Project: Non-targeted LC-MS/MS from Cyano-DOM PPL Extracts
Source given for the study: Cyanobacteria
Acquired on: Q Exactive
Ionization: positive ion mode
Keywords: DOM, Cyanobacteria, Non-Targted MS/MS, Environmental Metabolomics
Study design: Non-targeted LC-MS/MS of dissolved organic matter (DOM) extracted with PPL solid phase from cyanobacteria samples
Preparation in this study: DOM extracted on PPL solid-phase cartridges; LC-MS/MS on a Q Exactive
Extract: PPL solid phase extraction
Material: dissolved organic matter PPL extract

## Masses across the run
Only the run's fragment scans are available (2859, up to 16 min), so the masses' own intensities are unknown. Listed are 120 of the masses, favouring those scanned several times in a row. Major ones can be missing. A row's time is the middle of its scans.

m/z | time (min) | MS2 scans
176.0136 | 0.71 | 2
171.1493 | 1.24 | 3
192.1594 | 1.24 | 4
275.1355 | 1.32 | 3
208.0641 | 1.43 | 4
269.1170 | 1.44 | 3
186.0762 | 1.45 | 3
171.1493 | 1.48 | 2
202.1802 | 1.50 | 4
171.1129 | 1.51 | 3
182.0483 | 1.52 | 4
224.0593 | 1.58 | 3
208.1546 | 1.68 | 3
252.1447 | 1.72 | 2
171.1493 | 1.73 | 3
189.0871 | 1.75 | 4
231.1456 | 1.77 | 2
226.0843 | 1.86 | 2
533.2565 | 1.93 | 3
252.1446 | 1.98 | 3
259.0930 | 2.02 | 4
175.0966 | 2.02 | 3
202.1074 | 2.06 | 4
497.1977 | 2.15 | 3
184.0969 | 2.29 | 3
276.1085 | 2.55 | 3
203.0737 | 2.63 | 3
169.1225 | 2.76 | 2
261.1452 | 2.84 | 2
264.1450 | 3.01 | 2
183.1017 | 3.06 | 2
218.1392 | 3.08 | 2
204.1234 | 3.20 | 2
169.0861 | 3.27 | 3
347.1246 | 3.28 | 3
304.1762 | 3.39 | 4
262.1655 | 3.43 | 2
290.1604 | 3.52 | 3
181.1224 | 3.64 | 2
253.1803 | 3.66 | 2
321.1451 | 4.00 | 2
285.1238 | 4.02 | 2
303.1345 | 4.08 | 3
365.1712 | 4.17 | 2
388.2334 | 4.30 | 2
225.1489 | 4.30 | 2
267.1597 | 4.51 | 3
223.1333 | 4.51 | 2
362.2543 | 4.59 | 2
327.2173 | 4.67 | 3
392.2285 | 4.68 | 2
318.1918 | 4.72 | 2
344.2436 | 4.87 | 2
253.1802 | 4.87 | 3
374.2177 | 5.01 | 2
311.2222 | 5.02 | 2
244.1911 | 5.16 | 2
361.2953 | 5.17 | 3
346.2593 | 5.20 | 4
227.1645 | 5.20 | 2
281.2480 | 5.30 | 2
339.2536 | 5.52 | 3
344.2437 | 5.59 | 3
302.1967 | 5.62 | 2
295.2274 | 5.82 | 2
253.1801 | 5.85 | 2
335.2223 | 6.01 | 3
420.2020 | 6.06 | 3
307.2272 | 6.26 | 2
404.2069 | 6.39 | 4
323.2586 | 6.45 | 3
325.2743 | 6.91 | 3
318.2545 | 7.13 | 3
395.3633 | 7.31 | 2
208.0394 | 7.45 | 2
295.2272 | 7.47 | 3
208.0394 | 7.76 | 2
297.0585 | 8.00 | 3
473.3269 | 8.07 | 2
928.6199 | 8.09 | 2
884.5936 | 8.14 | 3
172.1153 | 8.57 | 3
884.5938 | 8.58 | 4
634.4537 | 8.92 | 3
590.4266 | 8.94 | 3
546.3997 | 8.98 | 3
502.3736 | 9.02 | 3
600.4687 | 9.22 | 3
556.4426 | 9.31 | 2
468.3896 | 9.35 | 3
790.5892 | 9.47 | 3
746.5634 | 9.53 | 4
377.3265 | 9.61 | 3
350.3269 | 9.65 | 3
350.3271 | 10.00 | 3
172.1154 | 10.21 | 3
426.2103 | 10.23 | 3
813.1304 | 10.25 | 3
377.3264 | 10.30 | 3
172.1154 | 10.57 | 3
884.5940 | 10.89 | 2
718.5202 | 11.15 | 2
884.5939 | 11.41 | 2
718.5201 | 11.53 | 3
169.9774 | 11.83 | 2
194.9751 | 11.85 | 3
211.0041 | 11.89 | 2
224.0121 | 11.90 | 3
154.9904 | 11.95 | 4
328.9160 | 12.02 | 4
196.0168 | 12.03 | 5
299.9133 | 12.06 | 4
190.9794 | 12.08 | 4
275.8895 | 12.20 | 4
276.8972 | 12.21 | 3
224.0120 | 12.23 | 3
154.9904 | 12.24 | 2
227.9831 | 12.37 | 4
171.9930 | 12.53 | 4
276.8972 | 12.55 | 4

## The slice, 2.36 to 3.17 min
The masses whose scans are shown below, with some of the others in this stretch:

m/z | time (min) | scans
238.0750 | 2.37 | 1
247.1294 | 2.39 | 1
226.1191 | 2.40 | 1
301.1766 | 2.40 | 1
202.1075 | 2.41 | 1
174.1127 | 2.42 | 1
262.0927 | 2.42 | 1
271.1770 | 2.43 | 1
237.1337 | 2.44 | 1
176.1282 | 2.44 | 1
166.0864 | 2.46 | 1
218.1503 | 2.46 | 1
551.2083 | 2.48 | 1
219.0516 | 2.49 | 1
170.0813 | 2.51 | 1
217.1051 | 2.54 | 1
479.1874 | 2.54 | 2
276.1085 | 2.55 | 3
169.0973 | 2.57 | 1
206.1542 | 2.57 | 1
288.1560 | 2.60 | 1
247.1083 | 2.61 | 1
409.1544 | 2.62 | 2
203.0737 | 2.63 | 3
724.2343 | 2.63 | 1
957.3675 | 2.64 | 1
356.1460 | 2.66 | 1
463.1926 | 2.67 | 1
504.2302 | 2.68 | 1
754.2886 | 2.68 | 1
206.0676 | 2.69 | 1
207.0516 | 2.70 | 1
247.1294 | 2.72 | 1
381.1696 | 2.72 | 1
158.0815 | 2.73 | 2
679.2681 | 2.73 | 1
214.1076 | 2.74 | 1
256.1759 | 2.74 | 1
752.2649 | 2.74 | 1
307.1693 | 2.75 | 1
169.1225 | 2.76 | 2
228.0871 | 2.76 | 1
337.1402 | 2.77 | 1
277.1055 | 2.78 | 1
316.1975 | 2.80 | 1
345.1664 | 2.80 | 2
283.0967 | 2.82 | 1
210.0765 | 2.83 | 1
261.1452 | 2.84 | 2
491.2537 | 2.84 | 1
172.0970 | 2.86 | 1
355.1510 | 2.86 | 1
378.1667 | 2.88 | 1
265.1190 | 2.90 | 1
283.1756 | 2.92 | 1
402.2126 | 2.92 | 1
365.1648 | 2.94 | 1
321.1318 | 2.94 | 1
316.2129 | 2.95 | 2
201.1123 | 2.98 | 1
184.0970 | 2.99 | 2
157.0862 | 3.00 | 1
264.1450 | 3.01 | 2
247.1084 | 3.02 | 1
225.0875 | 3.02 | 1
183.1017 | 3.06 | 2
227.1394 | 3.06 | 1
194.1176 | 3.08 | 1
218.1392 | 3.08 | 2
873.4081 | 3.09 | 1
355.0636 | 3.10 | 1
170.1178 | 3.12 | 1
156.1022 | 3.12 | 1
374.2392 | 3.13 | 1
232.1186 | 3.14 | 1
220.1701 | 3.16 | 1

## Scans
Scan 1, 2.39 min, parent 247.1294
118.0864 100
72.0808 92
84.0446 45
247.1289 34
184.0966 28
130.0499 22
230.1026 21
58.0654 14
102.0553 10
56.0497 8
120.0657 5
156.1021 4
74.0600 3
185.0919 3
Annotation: Tentatively gamma-glutamylvaline, CC(C)C(NC(=O)CCC(N)C(=O)O)C(=O)O (C10H18N2O5, [M+H]+). Likely class: Carboxylic acids and derivatives.
Chance of each structure for C10H18N2O5 [M+H]+: 70% gamma-glutamylvaline, CC(C)C(NC(=O)CCC(N)C(=O)O)C(=O)O; 4% 2-amino-5-[[(1S)-1-carboxybutyl]amino]-5-oxopentanoic acid, CCCC(NC(=O)CCC(N)C(=O)O)C(=O)O; 26% something else
Annotated peaks: 56.0497 C3H6N+; 58.0654 C3H8N+; 72.0808 C4H10N+; 84.0446 C4H6NO+; 102.0553 C4H8NO2+; 118.0864 C5H12NO2+; 120.0657 C4H10NO3+; 130.0499 C5H8NO3+; 156.1021 C8H14NO2+ (C2H5NO3 lost); 184.0966 C9H14NO3+ (CH5NO2 lost); 230.1026 C10H16NO5+ (NH3 lost); 247.1289 precursor

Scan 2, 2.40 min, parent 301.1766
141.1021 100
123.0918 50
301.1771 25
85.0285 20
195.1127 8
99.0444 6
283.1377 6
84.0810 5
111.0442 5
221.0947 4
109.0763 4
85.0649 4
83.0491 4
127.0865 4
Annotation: Best ion formula, uncertain: C14H25N2O5+. This spectrum alone may not be enough to confirm it.
Annotated peaks: 83.0491 C5H7O+; 84.0810 C5H10N+; 85.0285 C4H5O2+; 85.0649 C5H9O+; 99.0444 C5H7O2+; 109.0763 C6H9N2+; 111.0442 C6H7O2+; 123.0918 C7H11N2+; 127.0865 C6H11N2O+; 141.1021 C7H13N2O+; 195.1127 C10H15N2O2+; 301.1771 precursor

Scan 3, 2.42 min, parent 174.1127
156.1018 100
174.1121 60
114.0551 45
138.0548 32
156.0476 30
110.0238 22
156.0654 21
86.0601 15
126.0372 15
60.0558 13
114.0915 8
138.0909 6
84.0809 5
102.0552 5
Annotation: C8H16NO3+; most likely C8H15NO3 as [M+H]+. No structure assigned.
Annotated peaks: 84.0809 C5H10N+ (C3H6O3 lost); 86.0601 C4H8NO+ (C4H8O2 lost); 102.0552 C4H8NO2+ (C4H8O lost); 114.0551 C5H8NO2+ (C3H8O lost); 114.0915 C6H12NO+ (C2H4O2 lost); 138.0909 C8H12NO+ (2 H2O lost); 156.1018 C8H14NO2+ (H2O lost); 174.1121 precursor

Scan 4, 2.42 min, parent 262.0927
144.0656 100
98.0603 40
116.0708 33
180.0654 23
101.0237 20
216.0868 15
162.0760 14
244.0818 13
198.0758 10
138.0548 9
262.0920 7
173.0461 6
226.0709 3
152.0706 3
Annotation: Tentatively 2-(3-carboxypropanoylamino)hexanedioic acid, O=C(O)CCCC(NC(=O)CCC(=O)O)C(=O)O (C10H15NO7, [M+H]+). Likely class: Carboxylic acids and derivatives.
Chance of each structure for C10H15NO7 [M+H]+: 58% 2-(3-carboxypropanoylamino)hexanedioic acid, O=C(O)CCCC(NC(=O)CCC(=O)O)C(=O)O; 42% something else
Annotated peaks: 98.0603 C5H8NO+; 101.0237 C4H5O3+; 116.0708 C5H10NO2+; 138.0548 C7H8NO2+; 144.0656 C6H10NO3+; 162.0760 C6H12NO4+; 180.0654 C9H10NO3+; 198.0758 C9H12NO4+ (CH2O2 + H2O lost); 216.0868 C9H14NO5+ (CH2O2 lost); 244.0818 C10H14NO6+ (H2O lost); 262.0920 precursor

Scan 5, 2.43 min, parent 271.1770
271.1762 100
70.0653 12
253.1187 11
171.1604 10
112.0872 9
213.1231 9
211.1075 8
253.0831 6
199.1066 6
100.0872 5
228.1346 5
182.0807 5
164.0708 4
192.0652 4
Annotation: By mass alone: 70.0653 C4H8N+. Possible markers: 70.0653 (proline immonium). No confident formula. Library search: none.

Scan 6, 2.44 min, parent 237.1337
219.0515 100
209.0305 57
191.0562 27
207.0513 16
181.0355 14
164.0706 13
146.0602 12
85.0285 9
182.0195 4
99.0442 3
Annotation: The ion is C10H21O6+. This scan alone may not settle the call. Some main peaks are unassigned, so the spectrum may be mixed.

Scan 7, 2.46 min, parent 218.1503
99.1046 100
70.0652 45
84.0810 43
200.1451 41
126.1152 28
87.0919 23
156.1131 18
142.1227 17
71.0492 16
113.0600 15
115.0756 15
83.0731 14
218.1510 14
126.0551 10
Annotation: Best ion formula, uncertain: C9H20N3O3+.
Annotated peaks: 70.0652 C4H8N+; 71.0492 C4H7O+; 84.0810 C5H10N+; 87.0919 C4H11N2+; 113.0600 C6H9O2+; 115.0756 C6H11O2+; 126.0551 C6H8NO2+; 142.1227 C8H16NO+ (CH4N2O2 lost); 156.1131 C7H14N3O+ (C2H6O2 lost); 218.1510 precursor

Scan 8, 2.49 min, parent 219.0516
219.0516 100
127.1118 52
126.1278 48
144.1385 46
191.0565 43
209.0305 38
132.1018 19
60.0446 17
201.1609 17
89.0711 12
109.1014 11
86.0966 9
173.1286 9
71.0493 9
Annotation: The ion is C9H7N4O3+. Another ion of the same compound would help confirm this.

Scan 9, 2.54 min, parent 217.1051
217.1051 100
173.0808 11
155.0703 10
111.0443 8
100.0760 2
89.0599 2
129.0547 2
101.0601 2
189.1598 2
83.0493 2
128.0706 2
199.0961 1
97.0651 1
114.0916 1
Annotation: Best ion formula, uncertain: C9H14N4NaO+. This spectrum alone may not be enough to confirm it.

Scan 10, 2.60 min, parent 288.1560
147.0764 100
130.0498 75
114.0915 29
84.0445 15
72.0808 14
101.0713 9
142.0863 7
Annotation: [M+H]+ of C12H21N3O5; a weak lead is CC(=O)NC(C(=O)NC(CCC(N)=O)C(=O)O)C(C)C or something close to it. Likely class: Carboxylic acids and derivatives.
Chance of each structure for C12H21N3O5 [M+H]+: 37% CC(=O)NC(C(=O)NC(CCC(N)=O)C(=O)O)C(C)C; 63% something else
Annotated peaks: 72.0808 C4H10N+; 84.0445 C4H6NO+; 101.0713 C4H9N2O+; 114.0915 C6H12NO+; 130.0498 C5H8NO3+; 142.0863 C7H12NO2+; 147.0764 C5H11N2O3+

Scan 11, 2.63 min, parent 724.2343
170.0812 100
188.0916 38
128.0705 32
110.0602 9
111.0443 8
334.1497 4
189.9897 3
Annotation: By mass alone: 111.0443 C6H7O2+, 110.0602 C6H8NO+. No confident formula. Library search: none.

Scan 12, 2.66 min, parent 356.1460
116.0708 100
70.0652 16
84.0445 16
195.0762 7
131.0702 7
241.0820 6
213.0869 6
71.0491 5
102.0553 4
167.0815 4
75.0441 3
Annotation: C15H22N3O7+; most likely C15H21N3O7 as [M+H]+. No structure assigned.
Chance of each structure: 18% Glu-Glu-Pro, NC(CCC(=O)O)C(=O)NC(CCC(=O)O)C(=O)N1CCCC1C(=O)O as [M+H-H2O]+; 13% O=C(O)CCC(NC(=O)C1CCC(=O)N1)C(=O)N1CCCC1C(=O)O as [M+H]+ (in silico); 69% something else
Annotated peaks: 70.0652 C4H8N+; 71.0491 C4H7O+; 84.0445 C4H6NO+; 102.0553 C4H8NO2+; 116.0708 C5H10NO2+; 131.0702 C6H11O3+; 167.0815 C8H11N2O2+; 195.0762 C9H11N2O3+; 213.0869 C9H13N2O4+; 241.0820 C10H13N2O5+

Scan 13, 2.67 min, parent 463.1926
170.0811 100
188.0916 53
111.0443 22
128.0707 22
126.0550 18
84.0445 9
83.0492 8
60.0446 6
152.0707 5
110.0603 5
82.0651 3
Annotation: Best ion formula, uncertain: C19H31N2O11+.
Annotated peaks: 60.0446 C2H6NO+; 83.0492 C5H7O+; 84.0445 C4H6NO+; 110.0603 C6H8NO+; 111.0443 C6H7O2+; 126.0550 C6H8NO2+; 128.0707 C6H10NO2+; 152.0707 C8H10NO2+; 170.0811 C8H12NO3+; 188.0916 C8H14NO4+

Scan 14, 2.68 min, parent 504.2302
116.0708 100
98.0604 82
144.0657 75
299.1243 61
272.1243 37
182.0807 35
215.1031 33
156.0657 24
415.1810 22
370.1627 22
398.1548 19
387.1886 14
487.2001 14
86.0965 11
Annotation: By mass alone: 156.0657 C7H10NO3+, 144.0657 C6H10NO3+, 116.0708 C5H10NO2+, 98.0604 C5H8NO+, 86.0965 C5H12N+. No confident formula. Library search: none.

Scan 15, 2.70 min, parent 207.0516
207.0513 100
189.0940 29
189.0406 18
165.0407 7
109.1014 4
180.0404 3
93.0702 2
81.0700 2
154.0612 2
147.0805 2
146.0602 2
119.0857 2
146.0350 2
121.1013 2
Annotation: C8H7N4O3+; most likely C8H6N4O3 as [M+H]+. No structure assigned.

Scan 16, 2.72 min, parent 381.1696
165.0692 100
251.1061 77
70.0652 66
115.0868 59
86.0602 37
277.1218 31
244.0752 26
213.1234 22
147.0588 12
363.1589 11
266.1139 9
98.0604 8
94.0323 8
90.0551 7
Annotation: Neutral losses: H2O to 363.1589. Ranked ion formulas (unconfirmed): C15H29N2O7S+, score 0.54. The first would be C15H28N2O7S as [M+H]+. Assuming C15H29N2O7S+: fragment formulas: 363.1589 C15H27N2O6S+, 277.1218 C11H21N2O4S+, 251.1061 C9H19N2O4S+, 213.1234 C10H17N2O3+, 147.0588 C5H11N2OS+, 115.0868 C5H11N2O+, 98.0604 C5H8NO+, 94.0323 C2H8NOS+, 90.0551 C3H8NO2+, 86.0602 C4H8NO+, 70.0652 C4H8N+. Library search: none.

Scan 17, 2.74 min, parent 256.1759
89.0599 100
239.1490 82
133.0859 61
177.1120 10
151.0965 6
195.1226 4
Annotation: pentaethylene glycol, OCCOCCOCCOCCOCCO; C10H22O6, [M+NH4]+. No standard was run. Likely class: Organooxygen compounds.
Chance of each structure for C10H22O6 [M+NH4]+: 91% pentaethylene glycol, OCCOCCOCCOCCOCCO; 9% something else
Annotated peaks: 89.0599 C4H9O2+; 133.0859 C6H13O3+; 151.0965 C6H15O4+; 177.1120 C8H17O4+; 195.1226 C8H19O5+ (C2H7NO lost); 239.1490 C10H23O6+ (NH3 lost)

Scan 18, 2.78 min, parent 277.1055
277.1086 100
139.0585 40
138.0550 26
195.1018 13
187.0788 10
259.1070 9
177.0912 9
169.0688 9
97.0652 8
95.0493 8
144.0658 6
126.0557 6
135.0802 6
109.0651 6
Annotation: Appears at about the same time as scan 17, and together they fit one molecule, C10H22O6, as [M+NH4]+ there and [M+K]+ here. From this scan alone: The ion at 139.0585 would be the monomer if this is a proton-bound dimer. By mass alone: 144.0658 C6H10NO3+, 126.0557 C6H8NO2+, 109.0651 C7H9O+, 97.0652 C6H9O+, 95.0493 C6H7O+. No confident formula. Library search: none.

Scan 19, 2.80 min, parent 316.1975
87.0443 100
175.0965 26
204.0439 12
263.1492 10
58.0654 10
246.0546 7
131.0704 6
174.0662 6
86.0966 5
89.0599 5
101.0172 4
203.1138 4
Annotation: Best ion formula, uncertain: C12H30NO8+. Another ion of the same compound would help confirm this.
Annotated peaks: 58.0654 C3H8N+; 86.0966 C5H12N+; 87.0443 C4H7O2+; 89.0599 C4H9O2+; 131.0704 C6H11O3+; 263.1492 C12H23O6+ (2 H2O + NH3 lost)

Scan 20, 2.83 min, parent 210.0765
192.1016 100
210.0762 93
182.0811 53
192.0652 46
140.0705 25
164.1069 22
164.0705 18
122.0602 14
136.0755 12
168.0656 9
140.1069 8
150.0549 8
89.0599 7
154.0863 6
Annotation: The ion is C10H12NO4+.
Annotated peaks: 89.0599 C4H9O2+; 122.0602 C7H8NO+ (C3H4O3 lost); 136.0755 C8H10NO+ (C2H2O3 lost); 140.0705 C7H10NO2+ (C3H2O2 lost); 150.0549 C8H8NO2+ (C2H4O2 lost); 154.0863 C8H12NO2+ (C2O2 lost); 164.0705 C9H10NO2+ (CH2O2 lost); 168.0656 C8H10NO3+ (C2H2O lost); 182.0811 C9H12NO3+ (CO lost); 192.0652 C10H10NO3+ (H2O lost); 210.0762 precursor

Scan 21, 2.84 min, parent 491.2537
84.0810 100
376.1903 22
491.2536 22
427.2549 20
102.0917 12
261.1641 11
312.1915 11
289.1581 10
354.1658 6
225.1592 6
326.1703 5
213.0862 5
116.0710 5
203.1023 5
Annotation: By mass alone: 116.0710 C5H10NO2+, 102.0917 C5H12NO+, 84.0810 C5H10N+. Possible markers: 84.0810 (lysine or pipecolate immonium). No confident formula. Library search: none.

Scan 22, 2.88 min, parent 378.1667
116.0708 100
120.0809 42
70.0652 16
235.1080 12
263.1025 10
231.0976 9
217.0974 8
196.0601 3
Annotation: [M+H]+ of C18H23N3O6; a weak lead is Phe-Asp-Pro, NC(Cc1ccccc1)C(=O)NC(CC(=O)O)C(=O)N1CCCC1C(=O)O or something close to it. Likely class: Carboxylic acids and derivatives.
Annotated peaks: 70.0652 C4H8N+; 116.0708 C5H10NO2+; 120.0809 C8H10N+; 217.0974 C12H13N2O2+; 231.0976 C9H15N2O5+; 235.1080 C12H15N2O3+; 263.1025 C13H15N2O4+

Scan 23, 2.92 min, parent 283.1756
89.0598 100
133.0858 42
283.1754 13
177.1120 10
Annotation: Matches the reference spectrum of Hexaethylene glycol. Formula C12H26O7, ion [M+H]+, structure C(COCCOCCOCCO)OCCOCCO. No standard was run, so an isomer is possible. (Organic oxygen compounds > Organooxygen compounds).
Annotated peaks: 89.0598 C4H9O2+; 133.0858 C6H13O3+; 177.1120 C8H17O4+; 283.1754 precursor

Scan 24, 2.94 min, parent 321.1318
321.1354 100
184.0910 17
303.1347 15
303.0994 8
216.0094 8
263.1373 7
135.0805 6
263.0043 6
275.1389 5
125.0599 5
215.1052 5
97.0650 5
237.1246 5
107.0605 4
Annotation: Appears at about the same time as scan 23, and the two masses fit one molecule, C12H26O7, as [M+H]+ there and [M+K]+ here. Without that clue: By mass alone: 125.0599 C7H9O2+, 107.0605 C6H7N2+, 97.0650 C6H9O+. No confident formula. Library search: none.

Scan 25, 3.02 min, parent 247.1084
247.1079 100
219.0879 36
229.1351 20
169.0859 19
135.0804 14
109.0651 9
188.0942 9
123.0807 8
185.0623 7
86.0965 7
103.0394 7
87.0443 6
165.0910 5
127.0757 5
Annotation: Best ion formula, uncertain: C13H15N2O3+.
Annotated peaks: 87.0443 C4H7O2+; 103.0394 C4H7O3+; 109.0651 C7H9O+; 123.0807 C8H11O+; 127.0757 C7H11O2+; 135.0804 C9H11O+; 165.0910 C10H13O2+ (C3H2N2O lost); 169.0859 C9H13O3+ (C4H2N2 lost); 188.0942 C11H12N2O+•; 219.0879 C12H13NO3+•; 247.1079 precursor

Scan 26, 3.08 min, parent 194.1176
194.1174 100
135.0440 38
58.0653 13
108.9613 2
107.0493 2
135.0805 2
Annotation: [M]+ of C11H16NO2; a weak lead is (4-carboxyphenyl)methyl-trimethylazanium, C[N+](C)(C)Cc1ccc(C(=O)O)cc1 or something close to it.
Chance of each structure for C11H16NO2 [M]+: 35% (4-carboxyphenyl)methyl-trimethylazanium, C[N+](C)(C)Cc1ccc(C(=O)O)cc1; 6% (3-carboxyphenyl)methyl-trimethylazanium, C[N+](C)(C)Cc1cccc(C(=O)O)c1; 59% something else
Annotated peaks: 58.0653 C3H8N+; 107.0493 C7H7O+ (C4H9NO lost); 135.0440 C8H7O2+ (C3H9N lost); 135.0805 C9H11O+ (C2H5NO lost); 194.1174 precursor

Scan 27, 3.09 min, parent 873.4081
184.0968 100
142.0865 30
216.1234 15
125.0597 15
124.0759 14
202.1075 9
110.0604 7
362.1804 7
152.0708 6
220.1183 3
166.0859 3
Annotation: By mass alone: 142.0865 C7H12NO2+, 124.0759 C7H10NO+, 110.0604 C6H8NO+. No confident formula. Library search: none.

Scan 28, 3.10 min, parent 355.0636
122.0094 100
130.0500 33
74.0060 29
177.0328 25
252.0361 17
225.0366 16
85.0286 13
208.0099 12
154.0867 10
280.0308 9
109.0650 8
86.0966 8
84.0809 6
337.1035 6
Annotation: By mass alone: 154.0867 C8H12NO2+, 130.0500 C5H8NO3+, 109.0650 C7H9O+, 86.0966 C5H12N+, 85.0286 C4H5O2+, 84.0809 C5H10N+. Ranked ion formulas (unconfirmed): C11H19N2O7S2+, score 0.45. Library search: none.

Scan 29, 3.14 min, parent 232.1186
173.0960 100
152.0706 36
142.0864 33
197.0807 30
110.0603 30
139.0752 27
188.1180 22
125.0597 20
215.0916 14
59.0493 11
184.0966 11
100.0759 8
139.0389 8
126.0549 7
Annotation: Best ion formula, uncertain: C10H18NO5+.
Annotated peaks: 59.0493 C3H7O+; 100.0759 C5H10NO+; 110.0603 C6H8NO+; 125.0597 C7H9O2+; 126.0549 C6H8NO2+; 139.0389 C7H7O3+; 139.0752 C8H11O2+ (C2H7NO3 lost); 142.0864 C7H12NO2+ (C3H6O3 lost); 152.0706 C8H10NO2+; 184.0966 C9H14NO3+ (CH4O2 lost); 197.0807 C10H13O4+ (H2O + NH3 lost); 215.0916 C10H15O5+ (NH3 lost)

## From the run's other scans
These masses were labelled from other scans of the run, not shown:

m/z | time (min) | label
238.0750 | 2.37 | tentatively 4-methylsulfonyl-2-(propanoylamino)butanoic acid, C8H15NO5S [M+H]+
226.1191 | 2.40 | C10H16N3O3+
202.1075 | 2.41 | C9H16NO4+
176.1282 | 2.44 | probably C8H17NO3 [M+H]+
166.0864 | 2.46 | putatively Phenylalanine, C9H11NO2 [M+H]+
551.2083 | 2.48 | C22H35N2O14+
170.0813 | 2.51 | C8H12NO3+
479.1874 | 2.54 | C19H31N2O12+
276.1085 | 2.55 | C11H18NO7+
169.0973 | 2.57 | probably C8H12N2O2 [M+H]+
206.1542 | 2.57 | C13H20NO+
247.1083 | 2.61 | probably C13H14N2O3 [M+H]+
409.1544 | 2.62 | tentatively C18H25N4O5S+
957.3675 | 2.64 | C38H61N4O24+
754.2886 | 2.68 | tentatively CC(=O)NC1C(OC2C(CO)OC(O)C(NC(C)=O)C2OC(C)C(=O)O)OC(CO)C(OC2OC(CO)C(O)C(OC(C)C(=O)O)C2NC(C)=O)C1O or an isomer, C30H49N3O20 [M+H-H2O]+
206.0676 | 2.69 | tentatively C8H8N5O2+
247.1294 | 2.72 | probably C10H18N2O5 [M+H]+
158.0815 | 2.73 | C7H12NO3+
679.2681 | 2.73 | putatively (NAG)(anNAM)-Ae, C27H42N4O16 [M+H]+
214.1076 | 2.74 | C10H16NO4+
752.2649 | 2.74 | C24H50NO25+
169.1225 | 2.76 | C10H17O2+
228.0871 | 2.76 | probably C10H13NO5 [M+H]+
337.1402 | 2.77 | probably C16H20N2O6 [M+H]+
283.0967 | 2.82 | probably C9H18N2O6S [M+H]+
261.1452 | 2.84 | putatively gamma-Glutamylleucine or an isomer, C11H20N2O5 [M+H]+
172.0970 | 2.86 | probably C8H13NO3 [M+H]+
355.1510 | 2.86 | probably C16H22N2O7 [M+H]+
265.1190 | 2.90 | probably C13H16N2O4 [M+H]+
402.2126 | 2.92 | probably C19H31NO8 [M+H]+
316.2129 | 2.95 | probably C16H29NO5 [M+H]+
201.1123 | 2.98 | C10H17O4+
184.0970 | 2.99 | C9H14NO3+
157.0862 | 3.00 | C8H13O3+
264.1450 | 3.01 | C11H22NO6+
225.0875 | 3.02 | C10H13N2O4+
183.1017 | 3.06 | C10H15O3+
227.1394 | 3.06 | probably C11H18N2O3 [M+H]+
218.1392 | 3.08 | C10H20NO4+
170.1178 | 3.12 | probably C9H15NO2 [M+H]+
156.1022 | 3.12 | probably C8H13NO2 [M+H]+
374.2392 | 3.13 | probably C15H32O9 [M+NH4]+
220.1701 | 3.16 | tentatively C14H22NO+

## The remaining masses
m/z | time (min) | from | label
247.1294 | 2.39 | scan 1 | tentatively gamma-glutamylvaline, C10H18N2O5 [M+H]+
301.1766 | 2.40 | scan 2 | tentatively C14H25N2O5+
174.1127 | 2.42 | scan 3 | probably C8H15NO3 [M+H]+
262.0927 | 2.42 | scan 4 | tentatively 2-(3-carboxypropanoylamino)hexanedioic acid, C10H15NO7 [M+H]+
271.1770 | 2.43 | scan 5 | no label
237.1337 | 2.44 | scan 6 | probably C10H21O6+ (the spectrum may be mixed)
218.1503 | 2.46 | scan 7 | tentatively C9H20N3O3+
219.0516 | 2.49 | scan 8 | probably C9H7N4O3+
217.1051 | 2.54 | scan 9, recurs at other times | tentatively C9H14N4NaO+ (perhaps background, or a peak's tail)
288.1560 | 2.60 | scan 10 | tentatively CC(=O)NC(C(=O)NC(CCC(N)=O)C(=O)O)C(C)C or an isomer, C12H21N3O5 [M+H]+
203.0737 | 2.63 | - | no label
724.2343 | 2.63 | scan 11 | no label
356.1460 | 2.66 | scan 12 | probably C15H21N3O7 [M+H]+
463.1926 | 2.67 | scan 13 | tentatively C19H31N2O11+
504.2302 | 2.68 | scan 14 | no label
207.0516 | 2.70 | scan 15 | probably C8H6N4O3 [M+H]+
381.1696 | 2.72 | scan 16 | no label
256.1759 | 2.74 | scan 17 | pentaethylene glycol, C10H22O6 [M+NH4]+, usually a lab contaminant
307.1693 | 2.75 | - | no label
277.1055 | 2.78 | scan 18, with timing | probably [M+K]+ of the molecule that gives 256.1759 (pentaethylene glycol), usually a lab contaminant
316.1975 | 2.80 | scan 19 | tentatively C12H30NO8+
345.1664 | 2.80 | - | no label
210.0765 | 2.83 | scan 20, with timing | probably [M+H-H2O]+ of the molecule that gives 228.0871 (C10H13NO5)
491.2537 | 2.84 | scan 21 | no label
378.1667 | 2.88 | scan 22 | tentatively Phe-Asp-Pro or an isomer, C18H23N3O6 [M+H]+
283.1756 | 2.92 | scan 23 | putatively Hexaethylene glycol, C12H26O7 [M+H]+, usually a lab contaminant
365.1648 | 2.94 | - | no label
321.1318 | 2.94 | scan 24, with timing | probably [M+K]+ of the molecule that gives 283.1756 (putatively Hexaethylene glycol), usually a lab contaminant
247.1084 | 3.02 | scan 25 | tentatively C13H15N2O3+
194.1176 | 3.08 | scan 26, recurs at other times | tentatively (4-carboxyphenyl)methyl-trimethylazanium or an isomer, C11H16NO2 [M]+, usually a lab contaminant (perhaps background, or a peak's tail)
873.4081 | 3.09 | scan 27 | no label
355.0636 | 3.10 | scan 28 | no label
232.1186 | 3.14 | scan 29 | tentatively C10H18NO5+

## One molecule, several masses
- At 2.74 min, 2 masses probably come from one molecule, pentaethylene glycol (C10H22O6), usually a lab contaminant: 256.1759 [M+NH4]+ and 277.1055 [M+K]+.
- At 2.76 min, 2 masses probably come from one molecule, C10H13NO5: 228.0871 [M+H]+ and 210.0765 [M+H-H2O]+.
- At 2.92 min, 2 masses probably come from one molecule, putatively Hexaethylene glycol (C12H26O7), usually a lab contaminant: 283.1756 [M+H]+ and 321.1318 [M+K]+.